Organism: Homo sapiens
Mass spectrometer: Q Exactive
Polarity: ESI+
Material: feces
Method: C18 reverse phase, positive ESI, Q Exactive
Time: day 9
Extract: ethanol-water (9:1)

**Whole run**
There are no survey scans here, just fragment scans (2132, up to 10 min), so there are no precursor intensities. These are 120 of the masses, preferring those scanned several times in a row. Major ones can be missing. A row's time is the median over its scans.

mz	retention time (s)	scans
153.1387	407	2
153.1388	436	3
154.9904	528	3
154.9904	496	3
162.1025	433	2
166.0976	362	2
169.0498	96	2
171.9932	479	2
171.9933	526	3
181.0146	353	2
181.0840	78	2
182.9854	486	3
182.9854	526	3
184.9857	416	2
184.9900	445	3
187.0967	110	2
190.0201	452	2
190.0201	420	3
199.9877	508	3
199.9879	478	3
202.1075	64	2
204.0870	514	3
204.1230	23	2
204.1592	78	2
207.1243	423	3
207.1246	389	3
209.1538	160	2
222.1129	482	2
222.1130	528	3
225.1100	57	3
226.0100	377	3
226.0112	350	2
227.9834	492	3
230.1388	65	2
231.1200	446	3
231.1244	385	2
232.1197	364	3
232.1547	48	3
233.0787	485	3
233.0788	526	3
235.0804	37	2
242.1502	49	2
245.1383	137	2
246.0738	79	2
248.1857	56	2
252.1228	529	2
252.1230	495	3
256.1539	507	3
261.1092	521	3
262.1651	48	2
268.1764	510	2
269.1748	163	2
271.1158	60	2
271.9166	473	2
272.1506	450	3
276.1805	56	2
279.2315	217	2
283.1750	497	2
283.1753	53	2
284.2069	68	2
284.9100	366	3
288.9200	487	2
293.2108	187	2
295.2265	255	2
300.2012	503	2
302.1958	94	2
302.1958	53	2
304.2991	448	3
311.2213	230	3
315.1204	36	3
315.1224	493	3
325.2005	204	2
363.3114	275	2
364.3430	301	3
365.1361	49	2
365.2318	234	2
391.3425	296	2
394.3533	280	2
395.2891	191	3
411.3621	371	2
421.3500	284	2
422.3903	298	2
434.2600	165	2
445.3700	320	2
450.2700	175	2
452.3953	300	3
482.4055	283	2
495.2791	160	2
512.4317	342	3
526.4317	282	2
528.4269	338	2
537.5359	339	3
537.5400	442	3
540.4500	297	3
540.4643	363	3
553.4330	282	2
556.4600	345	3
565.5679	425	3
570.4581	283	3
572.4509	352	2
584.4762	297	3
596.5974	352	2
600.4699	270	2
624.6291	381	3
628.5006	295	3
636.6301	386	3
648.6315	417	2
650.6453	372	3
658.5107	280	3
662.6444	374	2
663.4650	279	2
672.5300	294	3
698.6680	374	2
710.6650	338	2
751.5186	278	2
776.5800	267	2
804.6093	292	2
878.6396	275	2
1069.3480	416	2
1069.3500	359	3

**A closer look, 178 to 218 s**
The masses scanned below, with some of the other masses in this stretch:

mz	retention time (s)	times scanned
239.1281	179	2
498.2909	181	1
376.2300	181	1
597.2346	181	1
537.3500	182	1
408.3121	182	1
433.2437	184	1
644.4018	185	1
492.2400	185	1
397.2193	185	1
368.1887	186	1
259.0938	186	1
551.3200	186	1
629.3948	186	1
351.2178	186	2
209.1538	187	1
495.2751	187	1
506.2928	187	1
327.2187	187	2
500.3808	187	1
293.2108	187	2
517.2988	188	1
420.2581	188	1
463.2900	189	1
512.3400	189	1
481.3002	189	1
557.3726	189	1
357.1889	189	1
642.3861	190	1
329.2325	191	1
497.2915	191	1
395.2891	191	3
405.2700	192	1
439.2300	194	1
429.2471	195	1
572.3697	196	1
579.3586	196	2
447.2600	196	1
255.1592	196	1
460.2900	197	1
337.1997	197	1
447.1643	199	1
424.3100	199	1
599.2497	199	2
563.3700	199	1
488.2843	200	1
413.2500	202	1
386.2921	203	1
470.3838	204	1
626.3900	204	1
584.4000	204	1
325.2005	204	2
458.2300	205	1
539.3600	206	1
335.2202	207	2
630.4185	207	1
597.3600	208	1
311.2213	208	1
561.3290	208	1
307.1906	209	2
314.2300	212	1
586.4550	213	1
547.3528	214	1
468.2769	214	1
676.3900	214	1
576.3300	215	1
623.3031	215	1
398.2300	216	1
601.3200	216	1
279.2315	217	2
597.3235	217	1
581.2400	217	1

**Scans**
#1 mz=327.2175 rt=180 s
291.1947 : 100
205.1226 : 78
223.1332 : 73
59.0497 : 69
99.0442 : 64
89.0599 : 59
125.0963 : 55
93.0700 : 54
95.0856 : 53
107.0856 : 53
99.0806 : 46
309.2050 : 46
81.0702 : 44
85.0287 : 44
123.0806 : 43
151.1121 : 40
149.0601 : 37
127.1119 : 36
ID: Composition C18H31O5+; not identified further. This scan alone may not settle the call. Confidence 0.97.
Peaks: 59.0497 C3H7O+ | 81.0702 C6H9+ | 85.0287 C4H5O2+ | 93.0700 C7H9+ | 95.0856 C7H11+ | 99.0442 C5H7O2+ | 99.0806 C6H11O+ | 107.0856 C8H11+ | 123.0806 C8H11O+ | 125.0963 C8H13O+ | 127.1119 C8H15O+ | 149.0601 C9H9O2+ | 151.1121 C10H15O+ loss of C8H16O4 | 223.1332 C13H19O3+ loss of C5H12O2 | 291.1947 C18H27O3+ loss of 2 H2O | 309.2050 C18H29O4+ loss of H2O

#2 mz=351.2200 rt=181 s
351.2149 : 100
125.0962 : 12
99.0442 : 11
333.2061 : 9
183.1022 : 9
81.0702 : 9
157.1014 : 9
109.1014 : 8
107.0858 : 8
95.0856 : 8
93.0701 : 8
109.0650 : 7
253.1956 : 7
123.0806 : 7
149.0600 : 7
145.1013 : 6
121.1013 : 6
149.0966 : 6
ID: Best ion formula, uncertain: C20H31O5+. Confidence 0.72.
Peaks: 81.0702 C6H9+ | 93.0701 C7H9+ | 95.0856 C7H11+ | 99.0442 C5H7O2+ | 107.0858 C8H11+ | 109.0650 C7H9O+ | 109.1014 C8H13+ | 121.1013 C9H13+ | 123.0806 C8H11O+ | 125.0962 C8H13O+ | 145.1013 C11H13+ | 149.0600 C9H9O2+ | 149.0966 C10H13O+ | 157.1014 C12H13+ loss of C8H18O5 | 183.1022 C10H15O3+ loss of C10H16O2 | 253.1956 C19H25+ | 333.2061 C20H29O4+ loss of H2O | 351.2149 C20H31O5+ precursor

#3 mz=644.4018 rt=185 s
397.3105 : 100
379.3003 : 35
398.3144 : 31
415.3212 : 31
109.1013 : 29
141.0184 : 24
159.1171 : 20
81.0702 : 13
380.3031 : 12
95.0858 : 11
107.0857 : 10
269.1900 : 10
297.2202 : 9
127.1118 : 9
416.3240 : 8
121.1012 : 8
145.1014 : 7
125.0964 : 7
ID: Likely formula C33H54O11 ([M+NH4]+, ion C33H58NO11+).

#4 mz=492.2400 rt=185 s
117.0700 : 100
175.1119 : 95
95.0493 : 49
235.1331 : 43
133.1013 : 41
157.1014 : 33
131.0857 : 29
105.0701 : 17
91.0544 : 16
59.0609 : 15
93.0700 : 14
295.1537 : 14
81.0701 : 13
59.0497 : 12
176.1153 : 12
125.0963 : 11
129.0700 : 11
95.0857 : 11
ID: Low-mass fragments fit 157.1014 C12H13+, 133.1013 C10H13+, 131.0857 C10H11+, 129.0700 C10H9+, 117.0700 C9H9+, 105.0701 C8H9+, 95.0857 C7H11+, 93.0700 C7H9+, 91.0544 C7H7+, 81.0701 C6H9+, 59.0609 C2H7N2+, 59.0497 C3H7O+.

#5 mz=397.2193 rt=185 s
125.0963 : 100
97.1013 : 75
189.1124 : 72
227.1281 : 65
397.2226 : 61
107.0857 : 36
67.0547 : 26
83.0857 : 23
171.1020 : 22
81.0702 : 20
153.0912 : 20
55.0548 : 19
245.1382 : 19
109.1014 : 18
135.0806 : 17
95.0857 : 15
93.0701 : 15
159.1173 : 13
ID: Low-mass fragments fit 159.1173 C12H15+, 109.1014 C8H13+, 107.0857 C8H11+, 97.1013 C7H13+, 95.0857 C7H11+, 93.0701 C7H9+, 83.0857 C6H11+, 81.0702 C6H9+, 67.0547 C5H7+, 55.0548 C4H7+. Tentative formulas, best first: C19H34NaO7+ 0.14.

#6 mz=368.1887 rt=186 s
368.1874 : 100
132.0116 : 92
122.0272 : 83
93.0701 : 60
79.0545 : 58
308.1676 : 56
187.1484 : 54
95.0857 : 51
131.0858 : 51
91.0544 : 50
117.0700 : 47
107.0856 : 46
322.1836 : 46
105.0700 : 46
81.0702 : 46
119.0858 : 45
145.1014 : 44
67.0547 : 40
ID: Likely formula C19H29NO4S ([M+H]+, ion C19H30NO4S+). Confidence 0.86.
Peaks: 67.0547 C5H7+ | 79.0545 C6H7+ | 81.0702 C6H9+ | 91.0544 C7H7+ | 93.0701 C7H9+ | 95.0857 C7H11+ | 105.0700 C8H9+ | 107.0856 C8H11+ | 117.0700 C9H9+ | 119.0858 C9H11+ | 122.0272 C3H8NO2S+ | 131.0858 C10H11+ | 132.0116 C4H6NO2S+ | 145.1014 C11H13+ | 187.1484 C14H19+ loss of C5H11NO4S | 308.1676 C17H26NO2S+ loss of C2H4O2 | 322.1836 C18H28NO2S+ loss of CH2O2 | 368.1874 C19H30NO4S+ precursor

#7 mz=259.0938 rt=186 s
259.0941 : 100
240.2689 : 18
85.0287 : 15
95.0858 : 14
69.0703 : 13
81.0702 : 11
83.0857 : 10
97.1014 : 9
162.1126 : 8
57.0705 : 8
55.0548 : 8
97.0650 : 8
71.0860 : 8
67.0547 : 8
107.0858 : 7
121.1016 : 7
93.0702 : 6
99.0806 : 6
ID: Likely formula C13H16O4 ([M+Na]+, ion C13H16NaO4+). Confidence 0.81.
Peaks: 55.0548 C4H7+ | 57.0705 C4H9+ | 67.0547 C5H7+ loss of C8H9NaO4 | 69.0703 C5H9+ loss of C8H7NaO4 | 71.0860 C5H11+ loss of C8H5NaO4 | 81.0702 C6H9+ loss of C7H7NaO4 | 83.0857 C6H11+ loss of C7H5NaO4 | 85.0287 C4H5O2+ loss of C9H11NaO2 | 93.0702 C7H9+ loss of C6H7NaO4 | 95.0858 C7H11+ loss of C6H5NaO4 | 97.0650 C6H9O+ loss of C7H7NaO3 | 97.1014 C7H13+ loss of C6H3NaO4 | 99.0806 C6H11O+ loss of C7H5NaO3 | 107.0858 C8H11+ loss of C5H5NaO4 | 121.1016 C9H13+ loss of C4H3NaO4 | 259.0941 C13H16NaO4+ precursor

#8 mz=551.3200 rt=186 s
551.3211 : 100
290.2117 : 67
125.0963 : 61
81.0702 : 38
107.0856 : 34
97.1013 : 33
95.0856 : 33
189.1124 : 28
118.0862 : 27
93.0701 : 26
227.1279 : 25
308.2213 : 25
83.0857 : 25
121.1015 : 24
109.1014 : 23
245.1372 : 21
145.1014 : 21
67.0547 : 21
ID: Low-mass fragments fit 145.1014 C11H13+, 121.1015 C9H13+, 118.0862 C5H12NO2+, 109.1014 C8H13+, 107.0856 C8H11+, 97.1013 C7H13+, 95.0856 C7H11+, 93.0701 C7H9+, 83.0857 C6H11+, 81.0702 C6H9+, 67.0547 C5H7+. Tentative formulas, best first: C25H47N2O11+ 0.08.

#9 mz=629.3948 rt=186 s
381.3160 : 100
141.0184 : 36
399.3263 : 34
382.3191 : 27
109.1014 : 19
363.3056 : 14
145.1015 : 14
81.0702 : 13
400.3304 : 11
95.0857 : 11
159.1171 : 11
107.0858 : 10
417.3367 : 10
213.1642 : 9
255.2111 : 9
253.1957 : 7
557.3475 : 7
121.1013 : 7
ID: Likely formula C33H56O11 ([M+H]+, ion C33H57O11+).

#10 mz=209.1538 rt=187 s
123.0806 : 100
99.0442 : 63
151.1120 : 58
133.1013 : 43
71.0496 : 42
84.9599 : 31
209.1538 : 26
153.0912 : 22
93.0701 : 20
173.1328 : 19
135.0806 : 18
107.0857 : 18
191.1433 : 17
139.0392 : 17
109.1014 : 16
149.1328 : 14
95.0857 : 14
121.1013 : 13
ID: Likely formula C13H20O2 ([M+H]+, ion C13H21O2+). Confidence 0.78.
Peaks: 71.0496 C4H7O+ loss of C9H14O | 93.0701 C7H9+ loss of C6H12O2 | 95.0857 C7H11+ loss of C6H10O2 | 99.0442 C5H7O2+ loss of C8H14 | 107.0857 C8H11+ loss of C5H10O2 | 109.1014 C8H13+ loss of C5H8O2 | 121.1013 C9H13+ loss of C4H8O2 | 123.0806 C8H11O+ loss of C5H10O | 133.1013 C10H13+ loss of C3H8O2 | 135.0806 C9H11O+ loss of C4H10O | 149.1328 C11H17+ loss of C2H4O2 | 151.1120 C10H15O+ loss of C3H6O | 153.0912 C9H13O2+ loss of C4H8 | 173.1328 C13H17+ loss of 2 H2O | 191.1433 C13H19O+ loss of H2O | 209.1538 C13H21O2+ precursor
Ranked candidates for C13H20O2 [M+H]+: CC(=O)C=CC12OC1(C)CCCC2(C)C: 0.11 | 3,5,5-trimethyl-4-(3-oxobutyl)cyclohex-2-en-1-one, CC(=O)CCC1C(C)=CC(=O)CC1(C)C: 0.09 | other: 0.80

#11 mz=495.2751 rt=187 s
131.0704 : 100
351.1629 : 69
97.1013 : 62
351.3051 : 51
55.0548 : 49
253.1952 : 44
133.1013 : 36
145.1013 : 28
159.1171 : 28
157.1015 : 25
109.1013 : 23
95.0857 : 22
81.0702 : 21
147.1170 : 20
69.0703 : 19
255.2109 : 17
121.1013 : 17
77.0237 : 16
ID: Low-mass fragments fit 159.1171 C12H15+, 157.1015 C12H13+, 147.1170 C11H15+, 145.1013 C11H13+, 133.1013 C10H13+, 121.1013 C9H13+, 109.1013 C8H13+, 97.1013 C7H13+, 95.0857 C7H11+, 81.0702 C6H9+, 77.0237 C2H5O3+, 69.0703 C5H9+, 55.0548 C4H7+. Tentative formulas, best first: C27H43O6S+ 0.10. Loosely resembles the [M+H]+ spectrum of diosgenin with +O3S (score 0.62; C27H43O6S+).

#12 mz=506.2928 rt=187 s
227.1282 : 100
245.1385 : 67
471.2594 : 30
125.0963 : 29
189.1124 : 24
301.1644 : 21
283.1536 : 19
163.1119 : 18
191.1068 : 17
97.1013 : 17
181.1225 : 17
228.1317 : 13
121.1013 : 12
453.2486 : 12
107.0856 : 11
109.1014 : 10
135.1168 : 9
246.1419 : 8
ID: Best ion formula, uncertain: C24H44NO10+. Confidence 0.88.
Peaks: 97.1013 C7H13+ | 107.0856 C8H11+ | 109.1014 C8H13+ | 121.1013 C9H13+ | 125.0963 C8H13O+ | 135.1168 C10H15+ | 163.1119 C11H15O+ | 181.1225 C11H17O2+ | 189.1124 C9H17O4+ | 191.1068 C12H15O2+ | 227.1282 C12H19O4+ | 245.1385 C12H21O5+ | 283.1536 C15H23O5+ | 301.1644 C15H25O6+ | 453.2486 C24H37O8+ loss of 2 H2O + NH3 | 471.2594 C24H39O9+ loss of H2O + NH3

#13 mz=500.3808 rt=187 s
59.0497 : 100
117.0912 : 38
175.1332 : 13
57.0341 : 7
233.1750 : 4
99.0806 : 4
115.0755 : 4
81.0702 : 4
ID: Tentatively PPG (8), CC(O)COC(C)COC(C)COC(C)COC(C)COC(C)COC(C)COC(C)CO (C24H50O9, [M+NH4]+). Confidence 0.70. Likely class: Organooxygen compounds.
Peaks: 57.0341 C3H5O+ | 59.0497 C3H7O+ | 117.0912 C6H13O2+ | 175.1332 C9H19O3+ | 233.1750 C12H25O4+
Ranked candidates for C24H50O9 [M+NH4]+: PPG (8), CC(O)COC(C)COC(C)COC(C)COC(C)COC(C)COC(C)COC(C)CO: 0.70 | CC(O)COC(C)COC(C)COC(C)COCC(C)OCC(C)OCC(C)OCC(C)O: 0.06 | other: 0.24

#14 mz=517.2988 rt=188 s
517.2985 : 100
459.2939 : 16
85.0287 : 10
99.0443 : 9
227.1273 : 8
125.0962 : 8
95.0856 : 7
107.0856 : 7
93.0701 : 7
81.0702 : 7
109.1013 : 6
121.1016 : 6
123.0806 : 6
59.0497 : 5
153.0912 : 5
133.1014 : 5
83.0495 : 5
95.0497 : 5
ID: Low-mass fragments fit 133.1014 C10H13+, 121.1016 C9H13+, 109.1013 C8H13+, 107.0856 C8H11+, 95.0856 C7H11+, 95.0497 C6H7O+, 93.0701 C7H9+, 85.0287 C4H5O2+, 83.0495 C5H7O+, 81.0702 C6H9+, 59.0497 C3H7O+. Tentative formulas, best first: C26H45O10+ 0.23; C30H45O5S+ 0.11.

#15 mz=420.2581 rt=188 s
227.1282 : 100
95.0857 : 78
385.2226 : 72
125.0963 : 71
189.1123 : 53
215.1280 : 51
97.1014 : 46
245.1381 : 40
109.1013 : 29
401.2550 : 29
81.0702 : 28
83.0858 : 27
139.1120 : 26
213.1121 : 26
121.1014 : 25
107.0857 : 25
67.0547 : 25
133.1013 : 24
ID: Best ion formula, uncertain: C20H38NO8+. This scan alone may not settle the call. Confidence 0.70.
Peaks: 67.0547 C5H7+ | 81.0702 C6H9+ | 83.0858 C6H11+ | 95.0857 C7H11+ | 97.1014 C7H13+ | 107.0857 C8H11+ | 109.1013 C8H13+ | 121.1014 C9H13+ | 125.0963 C8H13O+ | 133.1013 C10H13+ | 139.1120 C9H15O+ | 189.1123 C9H17O4+ | 213.1121 C11H17O4+ | 215.1280 C11H19O4+ | 227.1282 C12H19O4+ loss of C8H19NO4 | 245.1381 C12H21O5+ loss of C8H17NO3 | 385.2226 C20H33O7+ loss of H2O + NH3

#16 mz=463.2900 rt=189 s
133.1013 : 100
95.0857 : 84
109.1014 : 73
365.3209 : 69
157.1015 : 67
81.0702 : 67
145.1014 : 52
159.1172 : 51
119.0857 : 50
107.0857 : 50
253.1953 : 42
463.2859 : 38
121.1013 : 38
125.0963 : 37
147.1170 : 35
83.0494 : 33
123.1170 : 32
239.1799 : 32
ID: Low-mass fragments fit 159.1172 C12H15+, 157.1015 C12H13+, 147.1170 C11H15+, 145.1014 C11H13+, 133.1013 C10H13+, 123.1170 C9H15+, 121.1013 C9H13+, 119.0857 C9H11+, 109.1014 C8H13+, 107.0857 C8H11+, 95.0857 C7H11+, 81.0702 C6H9+. Tentative formulas, best first: C23H43O9+ 0.46; C27H43O4S+ 0.11.

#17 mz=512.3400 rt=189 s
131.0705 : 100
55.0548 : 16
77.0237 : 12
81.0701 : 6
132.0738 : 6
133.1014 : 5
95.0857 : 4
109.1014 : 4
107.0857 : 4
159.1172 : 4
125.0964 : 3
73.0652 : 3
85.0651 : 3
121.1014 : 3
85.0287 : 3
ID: Best ion formula, uncertain: C28H50NO5S+. Confidence 0.51.
Peaks: 55.0548 C4H7+ | 77.0237 C2H5O3+ | 81.0701 C6H9+ | 95.0857 C7H11+ | 131.0705 C6H11O3+ | 133.1014 C10H13+

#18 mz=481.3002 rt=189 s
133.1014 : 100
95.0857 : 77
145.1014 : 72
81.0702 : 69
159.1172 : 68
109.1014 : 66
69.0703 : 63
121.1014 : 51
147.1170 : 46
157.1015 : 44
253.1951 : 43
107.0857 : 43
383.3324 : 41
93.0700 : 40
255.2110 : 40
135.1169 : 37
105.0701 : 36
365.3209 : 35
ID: Best ion formula, uncertain: C27H45O5S+. The call may need more than this one scan. Confidence 0.64.
Peaks: 69.0703 C5H9+ | 81.0702 C6H9+ | 93.0700 C7H9+ | 95.0857 C7H11+ | 105.0701 C8H9+ | 107.0857 C8H11+ | 109.1014 C8H13+ | 121.1014 C9H13+ | 133.1014 C10H13+ | 135.1169 C10H15+ | 145.1014 C11H13+ | 147.1170 C11H15+ | 157.1015 C12H13+ | 159.1172 C12H15+ | 253.1951 C19H25+ | 255.2110 C19H27+ | 383.3324 C27H43O+ loss of H2O4S

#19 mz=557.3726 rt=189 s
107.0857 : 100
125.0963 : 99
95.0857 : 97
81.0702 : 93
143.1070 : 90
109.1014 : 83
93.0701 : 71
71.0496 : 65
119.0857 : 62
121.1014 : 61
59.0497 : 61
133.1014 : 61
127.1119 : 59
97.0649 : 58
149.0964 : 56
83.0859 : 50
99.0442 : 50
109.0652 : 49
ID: Best ion formula, uncertain: C30H53O9+. Confidence 0.74.
Peaks: 59.0497 C3H7O+ | 71.0496 C4H7O+ | 81.0702 C6H9+ | 83.0859 C6H11+ | 93.0701 C7H9+ | 95.0857 C7H11+ | 97.0649 C6H9O+ | 99.0442 C5H7O2+ | 107.0857 C8H11+ | 109.0652 C7H9O+ | 109.1014 C8H13+ | 119.0857 C9H11+ | 121.1014 C9H13+ | 125.0963 C8H13O+ | 127.1119 C8H15O+ | 133.1014 C10H13+ | 143.1070 C8H15O2+ | 149.0964 C10H13O+

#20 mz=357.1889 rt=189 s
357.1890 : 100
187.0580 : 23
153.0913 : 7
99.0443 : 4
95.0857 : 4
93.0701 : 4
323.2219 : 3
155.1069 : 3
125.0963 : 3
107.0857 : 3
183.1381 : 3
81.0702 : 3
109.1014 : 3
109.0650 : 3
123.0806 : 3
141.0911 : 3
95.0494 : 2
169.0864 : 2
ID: Likely formula C16H30O7 ([M+Na]+, ion C16H30NaO7+). Confidence 0.84.
Peaks: 81.0702 C6H9+ | 93.0701 C7H9+ | 95.0494 C6H7O+ | 95.0857 C7H11+ | 99.0443 C5H7O2+ | 107.0857 C8H11+ | 109.0650 C7H9O+ | 109.1014 C8H13+ | 123.0806 C8H11O+ | 125.0963 C8H13O+ | 141.0911 C8H13O2+ | 153.0913 C9H13O2+ | 155.1069 C9H15O2+ | 169.0864 C9H13O3+ | 183.1381 C11H19O2+ loss of C5H11NaO5 | 187.0580 C6H12NaO5+ loss of C10H18O2 | 357.1890 C16H30NaO7+ precursor

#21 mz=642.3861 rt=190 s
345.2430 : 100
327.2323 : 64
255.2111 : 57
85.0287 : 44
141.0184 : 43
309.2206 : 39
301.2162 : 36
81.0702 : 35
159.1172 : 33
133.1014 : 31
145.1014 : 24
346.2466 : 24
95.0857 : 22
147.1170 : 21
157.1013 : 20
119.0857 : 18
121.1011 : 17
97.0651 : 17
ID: Low-mass fragments fit 159.1172 C12H15+, 157.1013 C12H13+, 147.1170 C11H15+, 145.1014 C11H13+, 133.1014 C10H13+, 121.1011 C9H13+, 119.0857 C9H11+, 95.0857 C7H11+, 85.0287 C4H5O2+, 81.0702 C6H9+. Tentative formulas, best first: C33H56NO11+ 0.24.

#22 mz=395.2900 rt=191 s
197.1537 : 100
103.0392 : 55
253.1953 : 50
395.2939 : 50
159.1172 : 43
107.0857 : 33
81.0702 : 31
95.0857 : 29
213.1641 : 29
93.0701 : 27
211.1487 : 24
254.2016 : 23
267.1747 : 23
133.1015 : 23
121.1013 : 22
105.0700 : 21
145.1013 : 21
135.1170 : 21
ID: Low-mass fragments fit 159.1172 C12H15+, 145.1013 C11H13+, 135.1170 C10H15+, 133.1015 C10H13+, 121.1013 C9H13+, 107.0857 C8H11+, 105.0700 C8H9+, 103.0392 C4H7O3+, 95.0857 C7H11+, 93.0701 C7H9+, 81.0702 C6H9+.

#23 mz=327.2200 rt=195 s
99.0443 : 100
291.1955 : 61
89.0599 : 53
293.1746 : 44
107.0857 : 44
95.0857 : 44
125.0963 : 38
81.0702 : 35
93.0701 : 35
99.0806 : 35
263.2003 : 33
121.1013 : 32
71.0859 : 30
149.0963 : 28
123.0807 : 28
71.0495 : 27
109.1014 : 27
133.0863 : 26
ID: Low-mass fragments fit 121.1013 C9H13+, 109.1014 C8H13+, 107.0857 C8H11+, 95.0857 C7H11+, 93.0701 C7H9+, 89.0599 C4H9O2+, 81.0702 C6H9+, 71.0859 C5H11+, 71.0495 C4H7O+.

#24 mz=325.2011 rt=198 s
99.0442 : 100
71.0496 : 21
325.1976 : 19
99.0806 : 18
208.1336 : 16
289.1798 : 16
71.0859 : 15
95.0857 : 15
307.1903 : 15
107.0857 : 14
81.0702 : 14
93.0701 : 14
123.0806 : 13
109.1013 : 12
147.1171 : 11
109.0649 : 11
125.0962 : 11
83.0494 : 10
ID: Composition C18H29O5+; not identified further. This scan alone may not settle the call. Confidence 0.91.
Peaks: 71.0496 C4H7O+ | 71.0859 C5H11+ | 81.0702 C6H9+ | 83.0494 C5H7O+ | 93.0701 C7H9+ | 95.0857 C7H11+ | 99.0442 C5H7O2+ | 99.0806 C6H11O+ | 107.0857 C8H11+ | 109.0649 C7H9O+ | 109.1013 C8H13+ | 123.0806 C8H11O+ | 125.0962 C8H13O+ | 147.1171 C11H15+ loss of C7H14O5 | 289.1798 C18H25O3+ loss of 2 H2O | 307.1903 C18H27O4+ loss of H2O | 325.1976 C18H29O5+ precursor

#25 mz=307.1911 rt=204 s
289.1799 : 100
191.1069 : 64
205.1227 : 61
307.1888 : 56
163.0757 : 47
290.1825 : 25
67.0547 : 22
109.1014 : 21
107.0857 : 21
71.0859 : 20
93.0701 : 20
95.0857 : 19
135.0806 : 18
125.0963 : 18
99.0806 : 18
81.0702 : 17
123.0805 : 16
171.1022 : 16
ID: Tentatively the lipid FA 18:5;O2 (C18H26O4, [M+H]+). Confidence 0.67.
Peaks: 67.0547 C5H7+ | 71.0859 C5H11+ | 81.0702 C6H9+ | 93.0701 C7H9+ | 95.0857 C7H11+ | 99.0806 C6H11O+ | 107.0857 C8H11+ | 109.1014 C8H13+ loss of C10H14O4 | 123.0805 C8H11O+ loss of C10H16O3 | 125.0963 C8H13O+ loss of C10H14O3 | 135.0806 C9H11O+ loss of C9H16O3 | 163.0757 C10H11O2+ loss of C8H16O2 | 171.1022 C9H15O3+ loss of C9H12O | 191.1069 C12H15O2+ loss of C6H12O2 | 205.1227 C13H17O2+ loss of C5H10O2 | 289.1799 C18H25O3+ loss of H2O | 307.1888 C18H27O4+ precursor

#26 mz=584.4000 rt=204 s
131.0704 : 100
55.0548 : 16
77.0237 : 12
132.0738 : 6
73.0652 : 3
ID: Low-mass fragments fit 77.0237 C2H5O3+, 55.0548 C4H7+. Tentative formulas, best first: C28H58NO11+ 0.18.

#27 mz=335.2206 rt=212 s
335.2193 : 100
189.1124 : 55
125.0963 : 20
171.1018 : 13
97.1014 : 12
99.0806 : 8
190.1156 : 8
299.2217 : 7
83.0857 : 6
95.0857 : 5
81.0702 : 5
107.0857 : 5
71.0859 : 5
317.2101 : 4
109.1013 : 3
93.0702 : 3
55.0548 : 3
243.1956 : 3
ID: Tentative formulas, best first: C20H31O4+ 0.86. If C20H31O4+: peaks explained: 317.2101 C20H29O3+, 243.1956 C14H27O3+, 189.1124 C9H17O4+, 171.1018 C9H15O3+, 125.0963 C8H13O+, 109.1013 C8H13+, 107.0857 C8H11+, 99.0806 C6H11O+, 97.1014 C7H13+, 95.0857 C7H11+, 93.0702 C7H9+, 83.0857 C6H11+, 81.0702 C6H9+, 71.0859 C5H11+, 55.0548 C4H7+.

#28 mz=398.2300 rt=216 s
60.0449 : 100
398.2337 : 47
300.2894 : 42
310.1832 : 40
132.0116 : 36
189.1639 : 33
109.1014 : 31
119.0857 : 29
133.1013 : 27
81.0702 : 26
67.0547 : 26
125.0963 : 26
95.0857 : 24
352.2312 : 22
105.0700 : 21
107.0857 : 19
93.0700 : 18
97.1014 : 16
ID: Low-mass fragments fit 133.1013 C10H13+, 119.0857 C9H11+, 109.1014 C8H13+, 107.0857 C8H11+, 105.0700 C8H9+, 97.1014 C7H13+, 95.0857 C7H11+, 93.0700 C7H9+, 81.0702 C6H9+, 67.0547 C5H7+, 60.0449 C2H6NO+.

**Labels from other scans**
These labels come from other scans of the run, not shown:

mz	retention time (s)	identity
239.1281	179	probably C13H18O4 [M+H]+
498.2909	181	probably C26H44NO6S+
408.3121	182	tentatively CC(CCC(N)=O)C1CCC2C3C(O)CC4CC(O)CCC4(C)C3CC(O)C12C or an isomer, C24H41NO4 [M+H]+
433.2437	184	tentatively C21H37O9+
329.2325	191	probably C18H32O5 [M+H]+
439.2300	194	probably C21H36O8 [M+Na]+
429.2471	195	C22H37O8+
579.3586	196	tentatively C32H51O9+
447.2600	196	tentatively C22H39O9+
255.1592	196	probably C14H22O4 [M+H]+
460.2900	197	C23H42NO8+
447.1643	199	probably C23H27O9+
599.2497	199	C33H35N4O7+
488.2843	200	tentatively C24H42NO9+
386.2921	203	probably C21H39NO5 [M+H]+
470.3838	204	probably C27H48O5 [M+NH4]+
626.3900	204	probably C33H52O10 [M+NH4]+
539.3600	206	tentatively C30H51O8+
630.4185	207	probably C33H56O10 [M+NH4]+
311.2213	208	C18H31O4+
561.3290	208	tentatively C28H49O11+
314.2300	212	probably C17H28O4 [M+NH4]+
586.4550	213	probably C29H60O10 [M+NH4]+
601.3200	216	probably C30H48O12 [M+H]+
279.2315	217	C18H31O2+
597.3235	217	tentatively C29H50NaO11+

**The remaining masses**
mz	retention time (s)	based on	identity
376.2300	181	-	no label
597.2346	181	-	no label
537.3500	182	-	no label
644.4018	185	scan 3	probably C33H54O11 [M+NH4]+
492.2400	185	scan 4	no label
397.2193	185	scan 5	no label
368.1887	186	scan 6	probably C19H29NO4S [M+H]+
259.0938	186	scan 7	probably C13H16O4 [M+Na]+
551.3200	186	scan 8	no label
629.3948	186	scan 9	probably C33H56O11 [M+H]+
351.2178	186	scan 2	tentatively C20H31O5+
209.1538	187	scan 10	probably C13H20O2 [M+H]+
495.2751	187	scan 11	no label
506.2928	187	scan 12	tentatively C24H44NO10+
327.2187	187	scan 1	probably C18H31O5+
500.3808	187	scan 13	tentatively PPG (8), C24H50O9 [M+NH4]+, usually a lab contaminant
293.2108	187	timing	probably [M+H-2H2O]+ of the molecule that gives 329.2325 (C18H32O5)
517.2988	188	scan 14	no label
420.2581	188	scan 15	tentatively C20H38NO8+
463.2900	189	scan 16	no label
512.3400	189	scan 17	tentatively C28H50NO5S+
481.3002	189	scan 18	tentatively C27H45O5S+
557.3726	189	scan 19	tentatively C30H53O9+
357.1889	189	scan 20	probably C16H30O7 [M+Na]+
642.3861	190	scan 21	no label
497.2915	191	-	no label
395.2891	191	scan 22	no label
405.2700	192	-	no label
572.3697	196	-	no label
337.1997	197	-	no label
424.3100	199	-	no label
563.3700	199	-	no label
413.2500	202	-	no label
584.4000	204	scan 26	no label
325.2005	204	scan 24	probably C18H29O5+
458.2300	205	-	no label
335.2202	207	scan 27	no label
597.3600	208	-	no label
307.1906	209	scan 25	tentatively FA 18:5;O2, C18H26O4 [M+H]+
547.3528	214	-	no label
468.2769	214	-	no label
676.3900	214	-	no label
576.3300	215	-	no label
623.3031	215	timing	probably [M+Na]+ of the molecule that gives 601.3200 (C30H48O12)
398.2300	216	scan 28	no label
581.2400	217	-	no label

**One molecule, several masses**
- At 191 s, 2 masses probably come from one molecule, C18H32O5: 329.2325 [M+H]+ and 293.2108 [M+H-2H2O]+.
- At 216 s, 2 masses probably come from one molecule, C30H48O12: 601.3200 [M+H]+ and 623.3031 [M+Na]+.